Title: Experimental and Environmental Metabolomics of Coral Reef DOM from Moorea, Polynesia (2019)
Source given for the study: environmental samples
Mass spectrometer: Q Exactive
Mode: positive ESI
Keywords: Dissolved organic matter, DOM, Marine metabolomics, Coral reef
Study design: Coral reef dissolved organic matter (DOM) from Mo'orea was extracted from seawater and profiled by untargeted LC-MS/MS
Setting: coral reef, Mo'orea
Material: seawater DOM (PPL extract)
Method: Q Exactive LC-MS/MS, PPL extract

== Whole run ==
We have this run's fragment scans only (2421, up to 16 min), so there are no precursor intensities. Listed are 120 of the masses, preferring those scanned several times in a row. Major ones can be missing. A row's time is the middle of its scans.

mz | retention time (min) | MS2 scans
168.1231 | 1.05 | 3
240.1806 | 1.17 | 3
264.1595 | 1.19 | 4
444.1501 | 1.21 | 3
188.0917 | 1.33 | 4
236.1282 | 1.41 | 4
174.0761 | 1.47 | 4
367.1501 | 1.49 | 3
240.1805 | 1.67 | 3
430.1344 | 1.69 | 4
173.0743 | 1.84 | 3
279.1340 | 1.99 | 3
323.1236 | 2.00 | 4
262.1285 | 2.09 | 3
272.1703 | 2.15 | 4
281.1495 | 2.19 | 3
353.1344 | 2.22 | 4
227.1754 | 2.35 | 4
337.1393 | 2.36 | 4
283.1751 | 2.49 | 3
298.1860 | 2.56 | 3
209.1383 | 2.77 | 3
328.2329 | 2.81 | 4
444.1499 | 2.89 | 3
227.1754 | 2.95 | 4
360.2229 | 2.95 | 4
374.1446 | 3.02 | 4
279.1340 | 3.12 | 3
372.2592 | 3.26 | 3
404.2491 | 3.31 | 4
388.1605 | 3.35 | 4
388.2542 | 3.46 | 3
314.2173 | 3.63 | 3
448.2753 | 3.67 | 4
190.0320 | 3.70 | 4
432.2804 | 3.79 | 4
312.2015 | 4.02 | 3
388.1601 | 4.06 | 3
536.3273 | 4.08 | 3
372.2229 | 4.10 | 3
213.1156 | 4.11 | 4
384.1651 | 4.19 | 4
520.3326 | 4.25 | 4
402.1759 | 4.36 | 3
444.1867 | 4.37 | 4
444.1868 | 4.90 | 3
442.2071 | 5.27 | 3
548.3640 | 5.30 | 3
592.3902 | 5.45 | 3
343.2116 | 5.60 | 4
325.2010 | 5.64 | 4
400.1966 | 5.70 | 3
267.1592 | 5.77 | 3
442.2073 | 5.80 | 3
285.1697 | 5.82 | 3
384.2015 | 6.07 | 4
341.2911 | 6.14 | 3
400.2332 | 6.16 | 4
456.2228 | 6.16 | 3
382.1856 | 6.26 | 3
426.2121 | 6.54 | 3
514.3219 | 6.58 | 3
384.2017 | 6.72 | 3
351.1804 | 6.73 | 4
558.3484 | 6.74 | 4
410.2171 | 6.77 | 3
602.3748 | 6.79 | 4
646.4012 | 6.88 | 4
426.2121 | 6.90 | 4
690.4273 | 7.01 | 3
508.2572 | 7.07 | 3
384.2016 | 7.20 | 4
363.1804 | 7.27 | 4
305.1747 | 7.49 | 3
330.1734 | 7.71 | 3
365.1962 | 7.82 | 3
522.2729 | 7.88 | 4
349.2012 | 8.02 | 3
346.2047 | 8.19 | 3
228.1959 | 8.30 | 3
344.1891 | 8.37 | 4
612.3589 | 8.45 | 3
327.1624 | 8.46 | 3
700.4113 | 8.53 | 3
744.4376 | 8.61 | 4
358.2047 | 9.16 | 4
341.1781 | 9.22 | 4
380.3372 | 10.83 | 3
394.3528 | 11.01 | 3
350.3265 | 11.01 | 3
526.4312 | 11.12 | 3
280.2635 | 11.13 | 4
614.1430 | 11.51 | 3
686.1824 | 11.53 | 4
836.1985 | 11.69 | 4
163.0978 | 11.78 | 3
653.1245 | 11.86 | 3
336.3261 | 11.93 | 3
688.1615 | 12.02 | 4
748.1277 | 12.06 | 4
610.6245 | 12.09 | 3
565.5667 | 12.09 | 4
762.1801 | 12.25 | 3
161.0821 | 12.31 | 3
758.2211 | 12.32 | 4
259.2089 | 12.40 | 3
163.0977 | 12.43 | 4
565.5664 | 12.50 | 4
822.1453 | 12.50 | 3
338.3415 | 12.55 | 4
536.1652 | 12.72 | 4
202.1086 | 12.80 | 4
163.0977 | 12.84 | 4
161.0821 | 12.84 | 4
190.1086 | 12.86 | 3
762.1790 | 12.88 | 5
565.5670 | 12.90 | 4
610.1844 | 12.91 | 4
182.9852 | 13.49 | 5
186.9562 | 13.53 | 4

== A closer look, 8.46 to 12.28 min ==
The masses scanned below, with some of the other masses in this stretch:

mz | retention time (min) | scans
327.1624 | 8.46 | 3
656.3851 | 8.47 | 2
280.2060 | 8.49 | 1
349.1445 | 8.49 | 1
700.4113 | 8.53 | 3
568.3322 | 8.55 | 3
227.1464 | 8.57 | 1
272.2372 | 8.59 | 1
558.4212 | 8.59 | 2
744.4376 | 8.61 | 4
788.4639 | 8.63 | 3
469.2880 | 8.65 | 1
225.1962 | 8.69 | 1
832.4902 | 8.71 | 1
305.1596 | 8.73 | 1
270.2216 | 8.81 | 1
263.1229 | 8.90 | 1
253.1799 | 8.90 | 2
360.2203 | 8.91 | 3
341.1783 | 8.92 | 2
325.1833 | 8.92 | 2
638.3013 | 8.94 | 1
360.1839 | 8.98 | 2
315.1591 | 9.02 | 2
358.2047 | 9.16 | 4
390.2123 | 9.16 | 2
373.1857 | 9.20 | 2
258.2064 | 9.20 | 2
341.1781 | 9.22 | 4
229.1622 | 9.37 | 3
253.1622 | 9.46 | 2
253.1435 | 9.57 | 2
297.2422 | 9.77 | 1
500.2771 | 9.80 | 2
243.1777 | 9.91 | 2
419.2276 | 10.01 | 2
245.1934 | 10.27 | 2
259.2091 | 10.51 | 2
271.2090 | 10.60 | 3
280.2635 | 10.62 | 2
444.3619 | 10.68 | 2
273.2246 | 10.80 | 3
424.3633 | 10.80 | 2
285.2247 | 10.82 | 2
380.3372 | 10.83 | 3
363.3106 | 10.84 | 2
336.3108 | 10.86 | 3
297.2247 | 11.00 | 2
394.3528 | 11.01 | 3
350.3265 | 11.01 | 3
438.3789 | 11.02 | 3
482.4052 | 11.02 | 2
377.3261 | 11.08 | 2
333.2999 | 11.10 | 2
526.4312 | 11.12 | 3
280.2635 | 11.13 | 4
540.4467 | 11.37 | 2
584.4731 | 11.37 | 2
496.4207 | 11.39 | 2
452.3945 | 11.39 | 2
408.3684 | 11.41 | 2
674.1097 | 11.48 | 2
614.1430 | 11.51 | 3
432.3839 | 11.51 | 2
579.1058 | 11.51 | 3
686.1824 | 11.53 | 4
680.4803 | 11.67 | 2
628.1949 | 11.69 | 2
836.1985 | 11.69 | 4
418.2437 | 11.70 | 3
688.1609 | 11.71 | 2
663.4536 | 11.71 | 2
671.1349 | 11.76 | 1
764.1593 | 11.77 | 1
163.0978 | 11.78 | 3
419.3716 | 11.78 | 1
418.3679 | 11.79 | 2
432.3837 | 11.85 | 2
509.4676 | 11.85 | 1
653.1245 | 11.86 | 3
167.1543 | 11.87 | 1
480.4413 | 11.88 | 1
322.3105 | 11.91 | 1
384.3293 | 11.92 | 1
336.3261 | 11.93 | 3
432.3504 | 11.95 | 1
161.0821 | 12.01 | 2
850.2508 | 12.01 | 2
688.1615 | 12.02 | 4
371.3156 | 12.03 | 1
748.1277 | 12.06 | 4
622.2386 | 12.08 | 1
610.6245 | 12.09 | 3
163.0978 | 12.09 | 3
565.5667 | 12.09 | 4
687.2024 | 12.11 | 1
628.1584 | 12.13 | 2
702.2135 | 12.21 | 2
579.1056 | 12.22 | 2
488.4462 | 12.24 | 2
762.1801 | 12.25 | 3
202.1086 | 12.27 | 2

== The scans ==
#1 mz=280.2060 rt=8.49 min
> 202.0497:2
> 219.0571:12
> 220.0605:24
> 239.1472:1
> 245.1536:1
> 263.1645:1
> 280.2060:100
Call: Best ion formula, uncertain: C20H26N+. A better scan would help confirm this.

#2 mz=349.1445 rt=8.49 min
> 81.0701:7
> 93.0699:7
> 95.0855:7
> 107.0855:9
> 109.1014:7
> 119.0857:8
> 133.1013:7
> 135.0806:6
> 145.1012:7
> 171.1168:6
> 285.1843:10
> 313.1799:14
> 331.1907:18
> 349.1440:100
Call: Likely formula C17H26O4S ([M+Na]+, ion C17H26NaO4S+). Another ion of the same compound would help confirm this. Estimated probability 0.79.
Peaks: m/z 81.0701 C6H9+ | m/z 93.0699 C7H9+ | m/z 95.0855 C7H11+ | m/z 107.0855 C8H11+ | m/z 109.1014 C8H13+ | m/z 119.0857 C9H11+ | m/z 133.1013 C10H13+ | m/z 135.0806 C9H11O+ | m/z 145.1012 C11H13+ | m/z 171.1168 C13H15+ | m/z 349.1440 C17H26NaO4S+ precursor

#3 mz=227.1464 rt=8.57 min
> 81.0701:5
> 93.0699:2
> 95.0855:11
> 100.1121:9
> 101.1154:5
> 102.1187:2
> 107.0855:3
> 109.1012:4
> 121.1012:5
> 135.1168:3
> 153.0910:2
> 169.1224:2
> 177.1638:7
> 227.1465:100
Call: Likely formula C13H22OS ([M+H]+, ion C13H23OS+). A better scan would help confirm this. Estimated probability 0.82.
Peaks: m/z 81.0701 C6H9+ | m/z 93.0699 C7H9+ | m/z 95.0855 C7H11+ | m/z 107.0855 C8H11+ | m/z 109.1012 C8H13+ | m/z 121.1012 C9H13+ | m/z 135.1168 C10H15+ (loss of C3H8OS) | m/z 177.1638 C13H21+ (loss of H2OS) | m/z 227.1465 C13H23OS+ precursor

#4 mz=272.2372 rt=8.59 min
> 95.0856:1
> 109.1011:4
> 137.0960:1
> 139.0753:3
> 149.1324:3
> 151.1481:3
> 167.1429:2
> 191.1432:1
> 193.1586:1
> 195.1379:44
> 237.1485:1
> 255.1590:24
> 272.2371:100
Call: By mass alone: 151.1481 C11H19+, 149.1324 C11H17+, 109.1011 C8H13+.

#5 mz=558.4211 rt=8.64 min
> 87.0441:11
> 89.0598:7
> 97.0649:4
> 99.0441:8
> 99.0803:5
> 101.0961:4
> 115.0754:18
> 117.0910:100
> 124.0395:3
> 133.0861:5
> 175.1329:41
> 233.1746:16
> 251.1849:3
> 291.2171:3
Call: [M+NH4]+ of C27H56O10; best candidate, uncertain: PPG (9), CC(O)COC(C)COC(C)COC(C)COC(C)COC(C)COC(C)COC(C)COC(C)CO. Estimated probability 0.65. Class: Organooxygen compounds.
Peaks: m/z 87.0441 C4H7O2+ | m/z 89.0598 C4H9O2+ | m/z 97.0649 C6H9O+ | m/z 99.0441 C5H7O2+ | m/z 99.0803 C6H11O+ | m/z 101.0961 C6H13O+ | m/z 115.0754 C6H11O2+ | m/z 117.0910 C6H13O2+ | m/z 133.0861 C6H13O3+ | m/z 175.1329 C9H19O3+ | m/z 233.1746 C12H25O4+
Structure candidates for C27H56O10 [M+NH4]+, most likely first: PPG (9), CC(O)COC(C)COC(C)COC(C)COC(C)COC(C)COC(C)COC(C)COC(C)CO (0.65) | other (0.35)

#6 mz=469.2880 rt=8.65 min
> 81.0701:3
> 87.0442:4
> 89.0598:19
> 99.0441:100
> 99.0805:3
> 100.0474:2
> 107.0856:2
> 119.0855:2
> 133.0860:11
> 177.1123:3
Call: By mass alone: 133.0860 C6H13O3+, 99.0441 C5H7O2+, 89.0598 C4H9O2+.

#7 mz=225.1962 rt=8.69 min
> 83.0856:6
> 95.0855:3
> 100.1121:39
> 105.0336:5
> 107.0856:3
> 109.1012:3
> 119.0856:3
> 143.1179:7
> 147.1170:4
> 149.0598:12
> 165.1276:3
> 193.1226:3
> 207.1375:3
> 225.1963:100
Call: [M+H]+ of C13H24N2O; a weak lead is Dicyclohexylurea, O=C(NC1CCCCC1)NC1CCCCC1 or something close to it. Estimated probability 0.69.
Peaks: m/z 83.0856 C6H11+ | m/z 95.0855 C7H11+ | m/z 100.1121 C6H14N+ | m/z 105.0336 C7H5O+ | m/z 107.0856 C8H11+ | m/z 109.1012 C8H13+ | m/z 119.0856 C9H11+ | m/z 143.1179 C7H15N2O+ (loss of C6H10) | m/z 147.1170 C11H15+ | m/z 165.1276 C11H17O+ (loss of C2H8N2) | m/z 225.1963 C13H25N2O+ precursor
Structure candidates for C13H24N2O [M+H]+, most likely first: Dicyclohexylurea, O=C(NC1CCCCC1)NC1CCCCC1 (0.23) | other (0.77)

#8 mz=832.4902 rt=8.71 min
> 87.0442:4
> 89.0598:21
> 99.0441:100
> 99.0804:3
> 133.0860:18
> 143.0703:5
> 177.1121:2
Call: Likely formula C38H70O18 ([M+NH4]+, ion C38H74NO18+). Estimated probability 0.74.
Peaks: m/z 89.0598 C4H9O2+ | m/z 99.0441 C5H7O2+ | m/z 133.0860 C6H13O3+ | m/z 143.0703 C7H11O3+

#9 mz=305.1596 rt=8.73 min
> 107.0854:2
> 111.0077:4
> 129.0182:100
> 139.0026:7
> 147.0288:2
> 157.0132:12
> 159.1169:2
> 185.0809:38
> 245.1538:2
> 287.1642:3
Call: [M+H]+ of C14H24O7; a weak lead is 1,3-Dibutyl citrate, CCCCOC(=O)CC(O)(CC(=O)OCCCC)C(=O)O or something close to it. Estimated probability 0.51. Class: Carboxylic acids and derivatives.
Peaks: m/z 111.0077 C5H3O3+ | m/z 129.0182 C5H5O4+ | m/z 157.0132 C6H5O5+ | m/z 185.0809 C9H13O4+

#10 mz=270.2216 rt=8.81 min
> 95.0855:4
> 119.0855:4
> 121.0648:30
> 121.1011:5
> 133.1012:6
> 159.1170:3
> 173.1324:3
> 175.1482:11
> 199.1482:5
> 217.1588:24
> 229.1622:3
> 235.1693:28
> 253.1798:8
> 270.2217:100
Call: By mass alone: 173.1324 C13H17+, 159.1170 C12H15+, 133.1012 C10H13+, 121.1011 C9H13+, 119.0855 C9H11+, 95.0855 C7H11+.

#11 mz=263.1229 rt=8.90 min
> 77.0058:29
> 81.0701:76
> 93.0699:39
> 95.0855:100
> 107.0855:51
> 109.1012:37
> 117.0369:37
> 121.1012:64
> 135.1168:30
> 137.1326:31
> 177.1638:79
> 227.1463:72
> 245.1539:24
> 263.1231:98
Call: Best ion formula, uncertain: C13H24ClOS+. Estimated probability 0.53.
Peaks: m/z 77.0058 C2H5OS+ | m/z 81.0701 C6H9+ | m/z 93.0699 C7H9+ | m/z 95.0855 C7H11+ | m/z 107.0855 C8H11+ | m/z 109.1012 C8H13+ | m/z 117.0369 C5H9OS+ | m/z 121.1012 C9H13+ | m/z 135.1168 C10H15+ | m/z 137.1326 C10H17+ | m/z 177.1638 C13H21+ | m/z 227.1463 C13H23OS+ (loss of HCl) | m/z 263.1231 C13H24ClOS+ precursor

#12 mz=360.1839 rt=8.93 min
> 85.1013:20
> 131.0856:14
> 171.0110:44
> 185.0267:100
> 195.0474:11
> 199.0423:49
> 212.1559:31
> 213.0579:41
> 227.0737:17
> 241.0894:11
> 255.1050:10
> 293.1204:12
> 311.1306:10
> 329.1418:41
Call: Best ion formula, uncertain: C17H30NO5S+. Estimated probability 0.77.
Peaks: m/z 85.1013 C6H13+ | m/z 131.0856 C10H11+ | m/z 171.0110 C7H7O3S+ | m/z 185.0267 C8H9O3S+ | m/z 195.0474 C10H11O2S+ | m/z 199.0423 C9H11O3S+ | m/z 212.1559 C16H20+• | m/z 213.0579 C10H13O3S+ | m/z 227.0737 C11H15O3S+ | m/z 241.0894 C12H17O3S+ | m/z 255.1050 C13H19O3S+ | m/z 293.1204 C16H21O3S+ | m/z 311.1306 C16H23O4S+ | m/z 329.1418 C16H25O5S+ (loss of CH5N)

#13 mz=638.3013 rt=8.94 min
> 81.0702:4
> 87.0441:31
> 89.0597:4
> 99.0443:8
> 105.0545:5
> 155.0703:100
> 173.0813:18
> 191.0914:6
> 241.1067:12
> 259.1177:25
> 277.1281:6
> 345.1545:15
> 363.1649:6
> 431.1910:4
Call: [M+NH4]+ of C28H44O15, probably CC(O)CC(=O)OC(C)CC(=O)OC(C)CC(=O)OC(C)CC(=O)OC(C)CC(=O)OC(C)CC(=O)OC(C)CC(=O)O. Estimated probability 0.73. Class: Carboxylic acids and derivatives.
Peaks: m/z 87.0441 C4H7O2+ | m/z 99.0443 C5H7O2+ | m/z 105.0545 C4H9O3+ | m/z 155.0703 C8H11O3+ | m/z 173.0813 C8H13O4+ | m/z 191.0914 C8H15O5+ | m/z 241.1067 C12H17O5+ | m/z 259.1177 C12H19O6+ | m/z 277.1281 C12H21O7+ | m/z 345.1545 C16H25O8+ | m/z 363.1649 C16H27O9+
Structure candidates for C28H44O15 [M+NH4]+, most likely first: CC(O)CC(=O)OC(C)CC(=O)OC(C)CC(=O)OC(C)CC(=O)OC(C)CC(=O)OC(C)CC(=O)OC(C)CC(=O)O (0.73) | other (0.27)

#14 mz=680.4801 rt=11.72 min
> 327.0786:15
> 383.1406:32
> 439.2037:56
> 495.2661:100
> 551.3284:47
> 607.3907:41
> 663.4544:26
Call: [M+NH4]+ of C42H63O4P, probably Tris(2,4-di-tert-butylphenyl)phosphate, CC(C)(C)c1ccc(OP(=O)(Oc2ccc(C(C)(C)C)cc2C(C)(C)C)Oc2ccc(C(C)(C)C)cc2C(C)(C)C)c(C(C)(C)C)c1. Estimated probability 0.84. Class: Organic phosphoric acids and derivatives.
Peaks: m/z 327.0786 C18H16O4P+ | m/z 383.1406 C22H24O4P+ | m/z 439.2037 C26H32O4P+ | m/z 495.2661 C30H40O4P+ | m/z 551.3284 C34H48O4P+ | m/z 607.3907 C38H56O4P+ (loss of C4H11N) | m/z 663.4544 C42H64O4P+ (loss of NH3)
Structure candidates for C42H63O4P [M+NH4]+, most likely first: Tris(2,4-di-tert-butylphenyl)phosphate, CC(C)(C)c1ccc(OP(=O)(Oc2ccc(C(C)(C)C)cc2C(C)(C)C)Oc2ccc(C(C)(C)C)cc2C(C)(C)C)c(C(C)(C)C)c1 (0.84) | other (0.16)

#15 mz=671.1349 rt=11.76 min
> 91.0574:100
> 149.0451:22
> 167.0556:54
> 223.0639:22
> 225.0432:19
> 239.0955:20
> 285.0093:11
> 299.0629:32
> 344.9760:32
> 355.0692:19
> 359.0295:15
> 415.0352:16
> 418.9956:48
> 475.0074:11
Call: Reads as siloxane background ion. Estimated probability 0.95.

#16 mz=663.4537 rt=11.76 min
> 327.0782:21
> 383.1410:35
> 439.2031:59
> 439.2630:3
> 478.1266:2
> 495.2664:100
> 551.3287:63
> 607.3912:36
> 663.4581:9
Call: Appears at about the same time as scan 14, and the two masses fit one molecule, C42H63O4P, as [M+NH4]+ there and [M+H]+ here. Putatively Tris(2,4-di-tert-butylphenyl)phosphate (C42H63O4P, [M+H]+): c1c(C(C)(C)C)ccc(OP(=O)(Oc2ccc(C(C)(C)C)cc2C(C)(C)C)Oc2ccc(C(C)(C)C)cc2C(C)(C)C)c1C(C)(C)C. Compound class: Organic phosphoric acids and derivatives.
Peaks: m/z 383.1410 C22H24O4P+ | m/z 439.2031 C26H32O4P+ | m/z 495.2664 C30H40O4P+ | m/z 551.3287 C34H48O4P+ | m/z 607.3912 C38H56O4P+ (loss of C4H8) | m/z 663.4581 C42H64O4P+ precursor

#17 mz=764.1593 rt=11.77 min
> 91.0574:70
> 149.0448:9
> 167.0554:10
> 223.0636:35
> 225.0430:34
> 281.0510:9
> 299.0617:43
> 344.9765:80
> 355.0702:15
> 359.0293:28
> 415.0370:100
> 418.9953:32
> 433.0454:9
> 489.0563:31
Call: Reads as siloxane background ion. Estimated probability 0.95.

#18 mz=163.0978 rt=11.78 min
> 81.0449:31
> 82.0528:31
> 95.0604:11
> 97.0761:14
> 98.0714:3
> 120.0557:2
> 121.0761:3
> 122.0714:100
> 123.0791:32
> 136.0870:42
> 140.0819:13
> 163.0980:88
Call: The ion is C8H11N4+. Estimated probability 1.00.
Peaks: m/z 81.0449 C4H5N2+ (loss of C4H6N2) | m/z 95.0604 C5H7N2+ (loss of C3H4N2) | m/z 97.0761 C5H9N2+ (loss of C3H2N2) | m/z 122.0714 C6H8N3+ (loss of C2H3N) | m/z 123.0791 C6H9N3+• | m/z 136.0870 C7H10N3+ (loss of HCN) | m/z 163.0980 C8H11N4+ precursor

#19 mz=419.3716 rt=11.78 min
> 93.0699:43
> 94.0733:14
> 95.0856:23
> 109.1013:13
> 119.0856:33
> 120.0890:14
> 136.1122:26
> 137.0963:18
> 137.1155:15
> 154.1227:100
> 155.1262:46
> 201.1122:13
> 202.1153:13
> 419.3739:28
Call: By mass alone: 154.1227 C9H16NO+, 137.0963 C9H13O+, 136.1122 C9H14N+, 119.0856 C9H11+, 109.1013 C8H13+, 95.0856 C7H11+, 93.0699 C7H9+.

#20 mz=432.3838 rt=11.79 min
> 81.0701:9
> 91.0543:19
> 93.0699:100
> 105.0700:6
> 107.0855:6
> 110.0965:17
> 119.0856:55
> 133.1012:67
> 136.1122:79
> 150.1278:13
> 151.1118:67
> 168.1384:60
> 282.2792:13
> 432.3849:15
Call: Likely formula C28H49NO2 ([M+H]+, ion C28H50NO2+). Estimated probability 0.71.
Peaks: m/z 81.0701 C6H9+ | m/z 91.0543 C7H7+ | m/z 93.0699 C7H9+ | m/z 105.0700 C8H9+ | m/z 107.0855 C8H11+ | m/z 110.0965 C7H12N+ | m/z 119.0856 C9H11+ | m/z 133.1012 C10H13+ | m/z 136.1122 C9H14N+ | m/z 150.1278 C10H16N+ | m/z 151.1118 C10H15O+ | m/z 168.1384 C10H18NO+ | m/z 282.2792 C18H36NO+ | m/z 432.3849 C28H50NO2+ precursor

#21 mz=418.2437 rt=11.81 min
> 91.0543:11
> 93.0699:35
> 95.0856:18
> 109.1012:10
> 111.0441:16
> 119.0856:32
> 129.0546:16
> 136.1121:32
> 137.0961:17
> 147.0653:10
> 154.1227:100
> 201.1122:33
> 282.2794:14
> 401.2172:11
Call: The ion is C20H36NO8+. Estimated probability 1.00.
Peaks: m/z 91.0543 C7H7+ | m/z 93.0699 C7H9+ | m/z 95.0856 C7H11+ | m/z 109.1012 C8H13+ | m/z 111.0441 C6H7O2+ | m/z 119.0856 C9H11+ | m/z 129.0546 C6H9O3+ | m/z 137.0961 C9H13O+ | m/z 147.0653 C6H11O4+ | m/z 154.1227 C9H16NO+ | m/z 201.1122 C10H17O4+ | m/z 401.2172 C20H33O8+ (loss of NH3)

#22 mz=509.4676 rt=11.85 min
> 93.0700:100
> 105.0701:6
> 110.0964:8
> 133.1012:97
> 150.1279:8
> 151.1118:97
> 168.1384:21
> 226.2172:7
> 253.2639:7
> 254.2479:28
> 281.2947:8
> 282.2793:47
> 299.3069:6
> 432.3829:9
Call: Best ion formula, uncertain: C31H61N2O3+. Another ion of the same compound would help confirm this. Estimated probability 0.64.
Peaks: m/z 93.0700 C7H9+ | m/z 105.0701 C8H9+ | m/z 110.0964 C7H12N+ | m/z 133.1012 C10H13+ | m/z 150.1279 C10H16N+ | m/z 151.1118 C10H15O+ | m/z 168.1384 C10H18NO+ | m/z 226.2172 C14H28NO+ | m/z 253.2639 C16H33N2+ | m/z 254.2479 C16H32NO+ | m/z 281.2947 C18H37N2+ | m/z 282.2793 C18H36NO+ | m/z 432.3829 C28H50NO2+

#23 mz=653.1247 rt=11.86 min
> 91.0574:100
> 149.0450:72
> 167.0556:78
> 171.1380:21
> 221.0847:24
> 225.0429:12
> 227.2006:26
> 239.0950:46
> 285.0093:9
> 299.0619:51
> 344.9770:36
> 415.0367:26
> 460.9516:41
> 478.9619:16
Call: Reads as siloxane background ion. Estimated probability 0.95.

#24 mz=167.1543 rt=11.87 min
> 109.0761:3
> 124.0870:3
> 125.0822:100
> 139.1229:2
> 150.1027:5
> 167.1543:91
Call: Best ion formula, uncertain: C10H19N2+. The call may need more than this one scan.

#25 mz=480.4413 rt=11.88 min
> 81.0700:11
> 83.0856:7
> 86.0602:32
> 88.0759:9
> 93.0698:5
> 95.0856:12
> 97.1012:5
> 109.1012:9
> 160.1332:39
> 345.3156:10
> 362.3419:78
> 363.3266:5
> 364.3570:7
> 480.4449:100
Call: Candidate ion formulas, none certain: C30H58NO3+, score 0.88. The first would be C30H57NO3 as [M+H]+. If C30H58NO3+: fragments: 364.3570 C24H46NO+, 363.3266 C24H43O2+, 362.3419 C24H44NO+, 160.1332 C8H18NO2+, 109.1012 C8H13+, 97.1012 C7H13+, 95.0856 C7H11+, 93.0698 C7H9+, 88.0759 C4H10NO+, 86.0602 C4H8NO+, 83.0856 C6H11+, 81.0700 C6H9+.

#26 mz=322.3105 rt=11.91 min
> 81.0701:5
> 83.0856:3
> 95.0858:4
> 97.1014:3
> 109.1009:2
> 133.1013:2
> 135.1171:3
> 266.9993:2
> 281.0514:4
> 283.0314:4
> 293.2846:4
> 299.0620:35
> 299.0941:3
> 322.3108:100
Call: By mass alone: 135.1171 C10H15+, 109.1009 C8H13+, 97.1014 C7H13+, 95.0858 C7H11+, 83.0856 C6H11+, 81.0701 C6H9+.

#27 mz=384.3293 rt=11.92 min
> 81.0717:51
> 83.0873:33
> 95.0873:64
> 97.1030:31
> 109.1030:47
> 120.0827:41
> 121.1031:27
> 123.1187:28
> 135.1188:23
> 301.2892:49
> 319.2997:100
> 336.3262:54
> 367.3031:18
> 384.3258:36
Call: Best ion formula, uncertain: C23H46NOS+. A better scan would help confirm this.

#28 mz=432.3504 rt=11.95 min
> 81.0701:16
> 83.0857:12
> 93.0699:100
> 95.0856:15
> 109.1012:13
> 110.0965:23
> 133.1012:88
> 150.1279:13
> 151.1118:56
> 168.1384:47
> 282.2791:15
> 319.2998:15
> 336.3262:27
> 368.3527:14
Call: Best ion formula, uncertain: C24H50NO3S+. Estimated probability 0.64.
Peaks: m/z 81.0701 C6H9+ | m/z 83.0857 C6H11+ | m/z 93.0699 C7H9+ | m/z 95.0856 C7H11+ | m/z 109.1012 C8H13+ | m/z 110.0965 C7H12N+ | m/z 133.1012 C10H13+ | m/z 150.1279 C10H16N+ | m/z 151.1118 C10H15O+ | m/z 168.1384 C10H18NO+ | m/z 282.2791 C18H36NO+ | m/z 319.2998 C22H39O+ | m/z 336.3262 C22H42NO+ | m/z 368.3527 C23H46NO2+ (loss of CH4OS)

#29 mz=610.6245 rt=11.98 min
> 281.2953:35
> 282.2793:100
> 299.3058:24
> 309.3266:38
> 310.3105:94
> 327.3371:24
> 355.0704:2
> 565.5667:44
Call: Neutral losses: C2H7N to 565.5667. Candidate ion formulas, none certain: C38H80N3O2+, score 0.82. The first would be C38H79N3O2 as [M+H]+. If C38H80N3O2+: fragments: 565.5667 C36H73N2O2+, 327.3371 C20H43N2O+, 310.3105 C20H40NO+, 309.3266 C20H41N2+, 299.3058 C18H39N2O+, 282.2793 C18H36NO+, 281.2953 C18H37N2+.

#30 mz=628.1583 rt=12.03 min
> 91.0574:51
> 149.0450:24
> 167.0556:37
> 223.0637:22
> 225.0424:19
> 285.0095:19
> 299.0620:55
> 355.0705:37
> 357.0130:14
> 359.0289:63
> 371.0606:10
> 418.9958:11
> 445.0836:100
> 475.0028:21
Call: Reads as siloxane background ion. Estimated probability 0.95.

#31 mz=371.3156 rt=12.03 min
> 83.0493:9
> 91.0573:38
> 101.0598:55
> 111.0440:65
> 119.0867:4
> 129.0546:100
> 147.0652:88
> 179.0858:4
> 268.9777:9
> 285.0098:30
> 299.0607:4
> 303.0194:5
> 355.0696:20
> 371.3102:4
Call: [M+H]+ of C22H42O4, probably Di(2-ethylhexyl) adipate, CCCCC(CC)COC(=O)CCCCC(=O)OCC(CC)CCCC. Estimated probability 0.74. Class: Fatty Acyls.
Peaks: m/z 83.0493 C5H7O+ | m/z 101.0598 C5H9O2+ | m/z 111.0440 C6H7O2+ | m/z 129.0546 C6H9O3+ | m/z 147.0652 C6H11O4+
Structure candidates for C22H42O4 [M+H]+, most likely first: Di(2-ethylhexyl) adipate, CCCCC(CC)COC(=O)CCCCC(=O)OCC(CC)CCCC (0.74) | Dioctyl adipate, CCCCCCCCOC(=O)CCCCC(=O)OCCCCCCCC (0.07) | other (0.19)

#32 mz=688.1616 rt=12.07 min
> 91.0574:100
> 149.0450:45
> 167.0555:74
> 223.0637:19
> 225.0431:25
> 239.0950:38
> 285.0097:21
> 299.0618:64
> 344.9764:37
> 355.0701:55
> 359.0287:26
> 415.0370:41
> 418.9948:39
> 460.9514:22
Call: Reads as siloxane background ion. Estimated probability 0.95.

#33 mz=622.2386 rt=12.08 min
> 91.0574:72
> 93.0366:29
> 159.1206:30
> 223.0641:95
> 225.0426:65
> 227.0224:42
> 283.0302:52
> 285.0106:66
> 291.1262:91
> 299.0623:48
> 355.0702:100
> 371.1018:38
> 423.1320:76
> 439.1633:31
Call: No annotation.

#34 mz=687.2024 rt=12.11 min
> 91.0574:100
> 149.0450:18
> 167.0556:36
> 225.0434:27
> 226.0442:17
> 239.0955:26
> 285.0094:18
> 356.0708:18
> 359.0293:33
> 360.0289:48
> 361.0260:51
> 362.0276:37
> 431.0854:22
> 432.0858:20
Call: By mass alone: 149.0450 C5H9O5+.

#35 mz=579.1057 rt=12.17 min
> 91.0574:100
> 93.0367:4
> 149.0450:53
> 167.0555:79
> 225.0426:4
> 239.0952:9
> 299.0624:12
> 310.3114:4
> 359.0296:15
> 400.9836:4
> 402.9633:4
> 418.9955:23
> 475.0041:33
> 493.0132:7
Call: Reads as siloxane background ion. Estimated probability 0.95.

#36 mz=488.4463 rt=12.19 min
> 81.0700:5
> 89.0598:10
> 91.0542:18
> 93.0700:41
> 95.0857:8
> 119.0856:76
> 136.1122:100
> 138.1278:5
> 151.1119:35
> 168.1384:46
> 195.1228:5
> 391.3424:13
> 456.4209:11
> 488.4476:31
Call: Best ion formula, uncertain: C32H58NO2+. Estimated probability 0.69.
Peaks: m/z 81.0700 C6H9+ | m/z 91.0542 C7H7+ | m/z 93.0700 C7H9+ | m/z 95.0857 C7H11+ | m/z 119.0856 C9H11+ | m/z 136.1122 C9H14N+ | m/z 138.1278 C9H16N+ | m/z 151.1119 C10H15O+ | m/z 168.1384 C10H18NO+ | m/z 456.4209 C31H54NO+ (loss of CH4O) | m/z 488.4476 C32H58NO2+ precursor

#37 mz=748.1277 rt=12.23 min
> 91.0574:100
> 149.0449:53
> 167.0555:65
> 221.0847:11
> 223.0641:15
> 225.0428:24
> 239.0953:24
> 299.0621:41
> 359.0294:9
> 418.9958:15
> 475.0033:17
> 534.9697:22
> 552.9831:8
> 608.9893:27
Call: Reads as siloxane background ion. Estimated probability 0.95.

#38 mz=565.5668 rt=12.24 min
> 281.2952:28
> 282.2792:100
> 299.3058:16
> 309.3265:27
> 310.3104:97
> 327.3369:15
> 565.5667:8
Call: Likely N-[2-(hexadecanoylamino)ethyl]octadecanamide, CCCCCCCCCCCCCCCCCC(=O)NCCNC(=O)CCCCCCCCCCCCCCC or a close isomer (C36H72N2O2, [M+H]+). Estimated probability 0.73. Class: Fatty Acyls.
Peaks: m/z 281.2952 C18H37N2+ | m/z 282.2792 C18H36NO+ | m/z 299.3058 C18H39N2O+ | m/z 309.3265 C20H41N2+ | m/z 310.3104 C20H40NO+ | m/z 327.3369 C20H43N2O+ | m/z 565.5667 C36H73N2O2+ precursor

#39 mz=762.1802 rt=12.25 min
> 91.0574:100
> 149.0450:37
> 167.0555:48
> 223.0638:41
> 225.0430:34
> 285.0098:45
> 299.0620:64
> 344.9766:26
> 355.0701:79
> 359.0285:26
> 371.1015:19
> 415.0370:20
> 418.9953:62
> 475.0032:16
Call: Reads as siloxane background ion. Estimated probability 0.95.

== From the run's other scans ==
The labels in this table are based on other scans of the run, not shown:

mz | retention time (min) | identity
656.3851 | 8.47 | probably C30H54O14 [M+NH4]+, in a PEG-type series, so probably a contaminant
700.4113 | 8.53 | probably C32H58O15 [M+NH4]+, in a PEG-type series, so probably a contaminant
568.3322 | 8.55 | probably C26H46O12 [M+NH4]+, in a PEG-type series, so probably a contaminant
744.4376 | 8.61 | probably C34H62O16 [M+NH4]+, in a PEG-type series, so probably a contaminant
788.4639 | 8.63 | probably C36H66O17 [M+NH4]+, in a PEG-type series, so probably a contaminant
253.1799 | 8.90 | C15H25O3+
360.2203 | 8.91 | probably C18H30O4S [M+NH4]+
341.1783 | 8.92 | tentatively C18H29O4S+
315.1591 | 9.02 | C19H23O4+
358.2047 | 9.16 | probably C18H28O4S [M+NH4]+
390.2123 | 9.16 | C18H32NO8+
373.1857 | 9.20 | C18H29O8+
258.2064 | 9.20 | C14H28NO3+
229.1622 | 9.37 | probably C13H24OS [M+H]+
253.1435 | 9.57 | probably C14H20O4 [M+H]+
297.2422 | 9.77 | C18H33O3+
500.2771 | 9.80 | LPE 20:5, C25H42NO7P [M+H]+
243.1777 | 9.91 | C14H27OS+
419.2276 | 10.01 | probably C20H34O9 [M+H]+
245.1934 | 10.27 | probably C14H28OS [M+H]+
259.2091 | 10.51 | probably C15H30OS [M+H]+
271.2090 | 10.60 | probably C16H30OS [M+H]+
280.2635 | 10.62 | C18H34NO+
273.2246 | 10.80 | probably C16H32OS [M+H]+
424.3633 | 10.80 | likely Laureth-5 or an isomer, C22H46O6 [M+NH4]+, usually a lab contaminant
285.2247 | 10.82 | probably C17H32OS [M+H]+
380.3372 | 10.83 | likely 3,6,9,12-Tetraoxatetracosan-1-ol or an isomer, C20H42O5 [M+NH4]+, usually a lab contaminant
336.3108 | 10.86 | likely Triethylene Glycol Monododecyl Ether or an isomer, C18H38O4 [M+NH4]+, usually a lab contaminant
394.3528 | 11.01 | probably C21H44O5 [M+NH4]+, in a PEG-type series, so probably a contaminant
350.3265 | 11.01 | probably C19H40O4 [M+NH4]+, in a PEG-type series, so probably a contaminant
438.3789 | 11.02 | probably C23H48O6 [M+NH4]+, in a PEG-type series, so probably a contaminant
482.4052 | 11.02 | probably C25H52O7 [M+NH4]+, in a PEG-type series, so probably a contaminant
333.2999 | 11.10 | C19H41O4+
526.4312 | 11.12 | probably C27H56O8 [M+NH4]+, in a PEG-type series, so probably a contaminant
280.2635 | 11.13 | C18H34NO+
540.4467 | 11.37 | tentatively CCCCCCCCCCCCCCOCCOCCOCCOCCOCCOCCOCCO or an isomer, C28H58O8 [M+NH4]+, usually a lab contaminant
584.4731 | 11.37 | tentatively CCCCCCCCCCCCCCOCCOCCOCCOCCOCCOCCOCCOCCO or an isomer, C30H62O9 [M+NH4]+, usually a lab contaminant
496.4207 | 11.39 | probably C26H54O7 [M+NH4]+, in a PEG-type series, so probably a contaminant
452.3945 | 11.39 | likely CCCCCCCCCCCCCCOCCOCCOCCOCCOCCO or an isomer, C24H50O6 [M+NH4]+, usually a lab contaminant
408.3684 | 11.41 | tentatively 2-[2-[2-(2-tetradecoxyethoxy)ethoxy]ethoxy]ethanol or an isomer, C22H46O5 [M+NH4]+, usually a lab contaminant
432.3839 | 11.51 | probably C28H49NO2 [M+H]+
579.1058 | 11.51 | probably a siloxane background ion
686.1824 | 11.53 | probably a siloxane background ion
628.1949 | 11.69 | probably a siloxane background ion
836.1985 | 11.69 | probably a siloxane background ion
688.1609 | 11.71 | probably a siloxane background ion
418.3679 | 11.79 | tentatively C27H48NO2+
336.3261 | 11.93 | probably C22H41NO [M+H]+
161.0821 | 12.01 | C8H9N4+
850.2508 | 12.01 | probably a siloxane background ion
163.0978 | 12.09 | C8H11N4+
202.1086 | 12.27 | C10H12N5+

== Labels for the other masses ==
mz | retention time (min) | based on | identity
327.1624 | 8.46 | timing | probably [M+H]+ of the molecule that gives 349.1445 (C17H26O4S)
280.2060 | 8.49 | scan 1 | tentatively C20H26N+
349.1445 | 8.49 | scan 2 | probably C17H26O4S [M+Na]+
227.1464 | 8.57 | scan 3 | probably C13H22OS [M+H]+
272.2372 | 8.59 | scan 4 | unlabelled
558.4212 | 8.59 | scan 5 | tentatively PPG (9), C27H56O10 [M+NH4]+, usually a lab contaminant
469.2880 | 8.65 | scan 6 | unlabelled
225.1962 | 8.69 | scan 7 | tentatively Dicyclohexylurea or an isomer, C13H24N2O [M+H]+, usually a lab contaminant
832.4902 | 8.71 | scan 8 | probably C38H70O18 [M+NH4]+, in a PEG-type series, so probably a contaminant
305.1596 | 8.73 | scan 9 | tentatively 1,3-Dibutyl citrate or an isomer, C14H24O7 [M+H]+, usually a lab contaminant
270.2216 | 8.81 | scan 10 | unlabelled
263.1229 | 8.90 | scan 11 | tentatively C13H24ClOS+
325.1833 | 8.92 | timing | probably [M+H-H2O]+ of the molecule that gives 360.2203 (C18H30O4S)
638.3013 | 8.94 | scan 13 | likely CC(O)CC(=O)OC(C)CC(=O)OC(C)CC(=O)OC(C)CC(=O)OC(C)CC(=O)OC(C)CC(=O)OC(C)CC(=O)O, C28H44O15 [M+NH4]+, usually a lab contaminant
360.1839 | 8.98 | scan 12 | tentatively C17H30NO5S+
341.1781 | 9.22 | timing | probably [M+H]+ of the molecule that gives 358.2047 (C18H28O4S)
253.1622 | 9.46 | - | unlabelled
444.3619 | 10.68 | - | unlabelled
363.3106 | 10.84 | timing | probably [M+H]+ of the molecule that gives 380.3372 (likely 3,6,9,12-Tetraoxatetracosan-1-ol or an isomer), usually a lab contaminant
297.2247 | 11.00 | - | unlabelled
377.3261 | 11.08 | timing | probably [M+H]+ of the molecule that gives 394.3528 (C21H44O5), in a PEG-type series, so probably a contaminant
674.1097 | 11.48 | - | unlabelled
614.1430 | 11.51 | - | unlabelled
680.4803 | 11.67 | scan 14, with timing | probably [M+NH4]+ of the molecule that gives 663.4536 (putatively Tris(2,4-di-tert-butylphenyl)phosphate), usually a lab contaminant
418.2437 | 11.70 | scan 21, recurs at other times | C20H36NO8+ (perhaps background, or a peak's tail)
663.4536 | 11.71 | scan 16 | putatively Tris(2,4-di-tert-butylphenyl)phosphate, C42H63O4P [M+H]+, usually a lab contaminant
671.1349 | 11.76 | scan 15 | probably a siloxane background ion
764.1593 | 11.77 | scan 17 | probably a siloxane background ion
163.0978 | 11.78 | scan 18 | C8H11N4+
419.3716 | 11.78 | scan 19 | unlabelled
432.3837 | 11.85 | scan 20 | probably C28H49NO2 [M+H]+
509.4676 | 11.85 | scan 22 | tentatively C31H61N2O3+
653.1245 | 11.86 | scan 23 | probably a siloxane background ion
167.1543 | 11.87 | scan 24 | tentatively C10H19N2+
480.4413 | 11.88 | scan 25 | unlabelled
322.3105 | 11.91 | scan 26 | unlabelled
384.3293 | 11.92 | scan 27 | tentatively C23H46NOS+
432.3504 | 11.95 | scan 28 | tentatively C24H50NO3S+
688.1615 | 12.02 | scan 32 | probably a siloxane background ion
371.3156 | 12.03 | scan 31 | likely Di(2-ethylhexyl) adipate, C22H42O4 [M+H]+, usually a lab contaminant
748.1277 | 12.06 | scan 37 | probably a siloxane background ion
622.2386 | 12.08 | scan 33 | unlabelled
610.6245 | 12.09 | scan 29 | unlabelled
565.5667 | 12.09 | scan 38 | likely N-[2-(hexadecanoylamino)ethyl]octadecanamide or an isomer, C36H72N2O2 [M+H]+, usually a lab contaminant
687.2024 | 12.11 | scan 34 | unlabelled
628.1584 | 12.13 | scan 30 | probably a siloxane background ion
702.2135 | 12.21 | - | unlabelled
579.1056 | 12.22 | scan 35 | probably a siloxane background ion
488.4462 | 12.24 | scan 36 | tentatively C32H58NO2+
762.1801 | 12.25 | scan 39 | probably a siloxane background ion

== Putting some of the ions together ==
- At 8.49 min, 2 masses probably come from one molecule, C17H26O4S: 349.1445 [M+Na]+ and 327.1624 [M+H]+.
- At 8.91 min, 2 masses probably come from one molecule, C18H30O4S: 360.2203 [M+NH4]+ and 325.1833 [M+H-H2O]+.
- At 9.16 min, 2 masses probably come from one molecule, C18H28O4S: 358.2047 [M+NH4]+ and 341.1781 [M+H]+.
- At 10.83 min, 2 masses probably come from one molecule, likely 3,6,9,12-Tetraoxatetracosan-1-ol or an isomer (C20H42O5), usually a lab contaminant: 380.3372 [M+NH4]+ and 363.3106 [M+H]+.
- At 11.01 min, 2 masses probably come from one molecule, C21H44O5, in a PEG-type series, so probably a contaminant: 394.3528 [M+NH4]+ and 377.3261 [M+H]+.
- At 11.71 min, 2 masses probably come from one molecule, putatively Tris(2,4-di-tert-butylphenyl)phosphate (C42H63O4P), usually a lab contaminant: 663.4536 [M+H]+ and 680.4803 [M+NH4]+.